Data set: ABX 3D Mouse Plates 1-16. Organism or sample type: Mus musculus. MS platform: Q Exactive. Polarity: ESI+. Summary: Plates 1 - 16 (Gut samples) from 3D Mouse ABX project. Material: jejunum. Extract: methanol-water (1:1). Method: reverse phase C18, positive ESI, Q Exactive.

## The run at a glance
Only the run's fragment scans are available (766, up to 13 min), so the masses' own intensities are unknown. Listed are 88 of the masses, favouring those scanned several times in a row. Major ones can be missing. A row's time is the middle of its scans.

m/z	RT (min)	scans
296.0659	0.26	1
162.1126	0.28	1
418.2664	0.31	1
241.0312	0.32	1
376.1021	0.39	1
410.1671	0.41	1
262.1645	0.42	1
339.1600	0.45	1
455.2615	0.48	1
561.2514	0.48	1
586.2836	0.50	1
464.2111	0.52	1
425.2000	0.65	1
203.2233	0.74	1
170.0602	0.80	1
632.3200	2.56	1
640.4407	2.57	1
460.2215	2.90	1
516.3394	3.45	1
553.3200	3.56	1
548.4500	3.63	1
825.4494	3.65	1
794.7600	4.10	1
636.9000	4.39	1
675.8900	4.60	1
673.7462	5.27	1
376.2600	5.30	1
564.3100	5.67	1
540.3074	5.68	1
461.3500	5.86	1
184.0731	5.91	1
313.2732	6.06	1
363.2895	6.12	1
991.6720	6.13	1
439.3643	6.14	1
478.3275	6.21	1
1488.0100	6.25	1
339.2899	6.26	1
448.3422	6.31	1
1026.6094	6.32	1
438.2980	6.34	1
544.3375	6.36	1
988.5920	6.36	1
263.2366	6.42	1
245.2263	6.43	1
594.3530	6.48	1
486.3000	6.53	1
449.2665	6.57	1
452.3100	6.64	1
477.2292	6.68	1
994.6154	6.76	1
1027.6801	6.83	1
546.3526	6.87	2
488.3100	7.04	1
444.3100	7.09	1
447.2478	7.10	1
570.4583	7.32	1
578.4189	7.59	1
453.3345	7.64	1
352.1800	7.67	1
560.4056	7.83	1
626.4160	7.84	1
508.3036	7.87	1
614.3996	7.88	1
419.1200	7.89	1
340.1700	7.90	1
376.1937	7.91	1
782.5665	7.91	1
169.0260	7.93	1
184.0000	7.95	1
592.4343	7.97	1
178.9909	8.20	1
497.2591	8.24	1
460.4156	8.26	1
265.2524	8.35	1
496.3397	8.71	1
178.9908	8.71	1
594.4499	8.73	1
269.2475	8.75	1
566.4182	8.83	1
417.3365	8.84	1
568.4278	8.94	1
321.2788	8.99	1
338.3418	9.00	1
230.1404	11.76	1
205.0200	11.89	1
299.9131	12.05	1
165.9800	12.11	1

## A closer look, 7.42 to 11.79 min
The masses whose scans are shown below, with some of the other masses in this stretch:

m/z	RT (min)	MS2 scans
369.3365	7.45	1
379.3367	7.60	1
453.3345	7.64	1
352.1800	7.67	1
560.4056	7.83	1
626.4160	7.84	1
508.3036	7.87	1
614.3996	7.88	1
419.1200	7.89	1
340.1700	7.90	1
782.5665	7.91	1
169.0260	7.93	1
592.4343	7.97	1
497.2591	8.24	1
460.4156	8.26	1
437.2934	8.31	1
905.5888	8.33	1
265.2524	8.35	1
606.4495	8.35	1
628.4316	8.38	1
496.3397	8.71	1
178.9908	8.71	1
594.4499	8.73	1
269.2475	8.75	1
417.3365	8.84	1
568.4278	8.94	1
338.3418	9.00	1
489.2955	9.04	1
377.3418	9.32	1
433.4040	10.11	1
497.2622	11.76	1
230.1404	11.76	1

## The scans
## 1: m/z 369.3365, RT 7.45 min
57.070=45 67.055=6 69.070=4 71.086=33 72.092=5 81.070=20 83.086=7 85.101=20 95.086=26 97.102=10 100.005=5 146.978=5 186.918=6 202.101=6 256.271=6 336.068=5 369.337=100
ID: Ion formula C23H45O3+; adduct and structure open. Confidence 1.00.
Fragment ions: 57.070 C4H9+ | 67.055 C5H7+ | 69.070 C5H9+ | 71.086 C5H11+ | 81.070 C6H9+ | 83.086 C6H11+ | 85.101 C6H13+ | 95.086 C7H11+ | 97.102 C7H13+ | 369.337 precursor

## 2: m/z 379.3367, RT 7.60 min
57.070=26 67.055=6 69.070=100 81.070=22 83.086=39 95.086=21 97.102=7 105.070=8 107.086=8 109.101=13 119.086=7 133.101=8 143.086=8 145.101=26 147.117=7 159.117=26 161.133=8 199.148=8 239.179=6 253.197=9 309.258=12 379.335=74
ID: Ion formula C28H43+; adduct and structure open. Confidence 1.00. Class: Steroids and steroid derivatives.
Fragment ions: 57.070 C4H9+ | 67.055 C5H7+ | 69.070 C5H9+ | 81.070 C6H9+ | 83.086 C6H11+ | 95.086 C7H11+ | 97.102 C7H13+ | 105.070 C8H9+ | 107.086 C8H11+ | 109.101 C8H13+ | 119.086 C9H11+ | 133.101 C10H13+ | 143.086 C11H11+ | 145.101 C11H13+ | 147.117 C11H15+ | 159.117 C12H15+ | 161.133 C12H17+ | 199.148 C15H19+ | 239.179 C18H23+ | 309.258 C23H33+ (C5H10 lost) | 379.335 precursor
Possible structures (probability): Ergosterol, CC(C)C(C)C=CC(C)C1CCC2C3=CC=C4CC(O)CCC4(C)C3CCC21C as [M+H-H2O]+ 0.26 | CC(C)C(C)C=CC(C)C1CCC2C3C(O)C=C4CC(O)CCC4(C)C3CCC12C as [M+H-2H2O]+ 0.08 | CC1=C(C=CC2=CCCC3(C)C2CCC3C(C)C=CC(C)C(C)C)CC(O)CC1 as [M+H-H2O]+ 0.04 | ergosta-7,22-diene-3beta,6beta-diol, CC(C)C(C)C=CC(C)C1CCC2C3=CC(O)C4CC(O)CCC4(C)C3CCC21C as [M+H-2H2O]+ 0.03 | something else 0.59

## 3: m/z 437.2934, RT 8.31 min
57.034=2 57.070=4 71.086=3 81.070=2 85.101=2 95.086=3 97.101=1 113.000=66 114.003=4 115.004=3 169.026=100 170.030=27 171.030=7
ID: Tentative composition C22H47O4P2+. May be an in-source fragment. Much of the strong signal is not assigned to this ion.

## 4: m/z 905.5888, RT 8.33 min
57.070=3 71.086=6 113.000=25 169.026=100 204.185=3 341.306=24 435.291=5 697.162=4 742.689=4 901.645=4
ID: Ion formula C44H91O14P2+; adduct and structure open. Confidence 0.92.
Fragment ions: 71.086 C5H11+ | 113.000 CH6O4P+ | 169.026 C4H10O5P+ | 341.306 C21H41O3+ | 435.291 C29H39O3+

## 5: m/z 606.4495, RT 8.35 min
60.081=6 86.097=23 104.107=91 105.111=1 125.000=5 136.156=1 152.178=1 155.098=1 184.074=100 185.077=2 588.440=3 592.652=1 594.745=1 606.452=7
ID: Level 3: LPC 24:1 | C32H64NO7P | [M+H]+.
Fragment ions: 60.081 C3H10N+ | 86.097 C5H12N+ | 104.107 C5H14NO+ | 125.000 C2H6O4P+ | 184.074 C5H15NO4P+ | 606.452 precursor

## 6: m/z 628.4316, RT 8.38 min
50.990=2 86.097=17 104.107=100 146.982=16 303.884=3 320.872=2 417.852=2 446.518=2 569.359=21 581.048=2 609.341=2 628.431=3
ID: Appears at about the same time as scan 5, and the two masses fit one molecule, C32H64NO7P, as [M+H]+ there and [M+Na]+ here. [M+Na]+ of LPC 24:1, C32H64NO7P. Confidence 0.90.
Fragment ions: 86.097 C5H12N+ | 104.107 C5H14NO+ | 146.982 C2H5NaO4P+ | 569.359 C29H55NaO7P+ (C3H9N lost) | 628.431 precursor

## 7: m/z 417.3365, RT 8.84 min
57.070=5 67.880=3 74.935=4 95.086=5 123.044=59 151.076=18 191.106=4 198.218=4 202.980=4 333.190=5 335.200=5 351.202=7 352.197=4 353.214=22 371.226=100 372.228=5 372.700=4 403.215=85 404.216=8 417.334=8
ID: Tentative composition C27H45O3+. Much of the strong signal is not assigned to this ion.

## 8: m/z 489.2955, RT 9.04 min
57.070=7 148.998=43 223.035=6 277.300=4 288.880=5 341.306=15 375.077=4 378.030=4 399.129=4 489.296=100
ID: Likely formula C23H47O7P ([M+Na]+, ion C23H47NaO7P+). Confidence 0.95. Class: Glycerophospholipids.
Fragment ions: 57.070 C4H9+ | 148.998 C2H7NaO4P+ | 223.035 C5H13NaO6P+ | 341.306 C21H41O3+ | 489.296 precursor
Possible structures for C23H47O7P [M+Na]+ (probability): CCCCCCCCCCCCCCCCCC(=O)OCC(O)COP(=O)(OC)OC (in silico) 0.17 | CCCCCCCCCCCCCCCCCC(=O)OCC(O)COP(=O)(O)OCC (in silico) 0.06 | something else 0.77

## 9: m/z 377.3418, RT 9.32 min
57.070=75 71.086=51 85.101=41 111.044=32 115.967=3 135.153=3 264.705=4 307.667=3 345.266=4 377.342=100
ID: Ion formula C25H45O2+; adduct and structure open. Confidence 1.00.
Fragment ions: 57.070 C4H9+ | 71.086 C5H11+ | 85.101 C6H13+ | 111.044 C6H7O2+ | 377.342 precursor

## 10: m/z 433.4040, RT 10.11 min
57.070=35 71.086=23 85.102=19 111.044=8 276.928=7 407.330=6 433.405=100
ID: Ion formula C29H53O2+; adduct and structure open. Confidence 0.94.
Fragment ions: 57.070 C4H9+ | 71.086 C5H11+ | 85.102 C6H13+ | 111.044 C6H7O2+ | 433.405 precursor

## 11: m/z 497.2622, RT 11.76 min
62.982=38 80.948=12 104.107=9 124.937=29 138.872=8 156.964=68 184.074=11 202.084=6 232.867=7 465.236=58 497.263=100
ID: Neutral losses: CH4O to 465.236. Low-mass fragments fit 104.107 C5H14NO+. Formula: undetermined. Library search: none.

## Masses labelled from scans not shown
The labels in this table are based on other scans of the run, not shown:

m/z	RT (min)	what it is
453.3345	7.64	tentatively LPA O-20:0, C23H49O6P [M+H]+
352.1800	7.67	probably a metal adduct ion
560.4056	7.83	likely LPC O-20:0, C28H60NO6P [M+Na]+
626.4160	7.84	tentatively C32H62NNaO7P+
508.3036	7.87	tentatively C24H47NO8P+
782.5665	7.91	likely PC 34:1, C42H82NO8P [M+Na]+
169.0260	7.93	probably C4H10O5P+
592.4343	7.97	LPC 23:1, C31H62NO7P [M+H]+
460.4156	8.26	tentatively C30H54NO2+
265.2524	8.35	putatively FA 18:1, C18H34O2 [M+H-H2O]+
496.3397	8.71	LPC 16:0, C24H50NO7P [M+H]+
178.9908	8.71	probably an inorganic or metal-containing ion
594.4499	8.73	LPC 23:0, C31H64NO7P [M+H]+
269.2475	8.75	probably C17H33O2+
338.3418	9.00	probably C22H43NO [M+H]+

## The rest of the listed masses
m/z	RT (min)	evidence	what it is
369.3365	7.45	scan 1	C23H45O3+
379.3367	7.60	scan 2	C28H43+
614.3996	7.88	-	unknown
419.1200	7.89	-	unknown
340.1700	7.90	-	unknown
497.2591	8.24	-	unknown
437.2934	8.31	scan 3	tentatively C22H47O4P2+ (the spectrum may be mixed)
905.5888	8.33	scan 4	C44H91O14P2+
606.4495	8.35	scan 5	LPC 24:1, C32H64NO7P [M+H]+
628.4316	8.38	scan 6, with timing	probably [M+Na]+ of the molecule that gives 606.4495 (LPC 24:1)
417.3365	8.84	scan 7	tentatively C27H45O3+ (the spectrum may be mixed)
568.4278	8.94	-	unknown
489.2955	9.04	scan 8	probably C23H47O7P [M+Na]+
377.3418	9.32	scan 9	C25H45O2+
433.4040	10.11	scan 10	C29H53O2+
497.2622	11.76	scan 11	unknown
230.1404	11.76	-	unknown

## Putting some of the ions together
- At 8.35 min, 2 masses probably come from one molecule, LPC 24:1 (C32H64NO7P): 606.4495 [M+H]+ and 628.4316 [M+Na]+.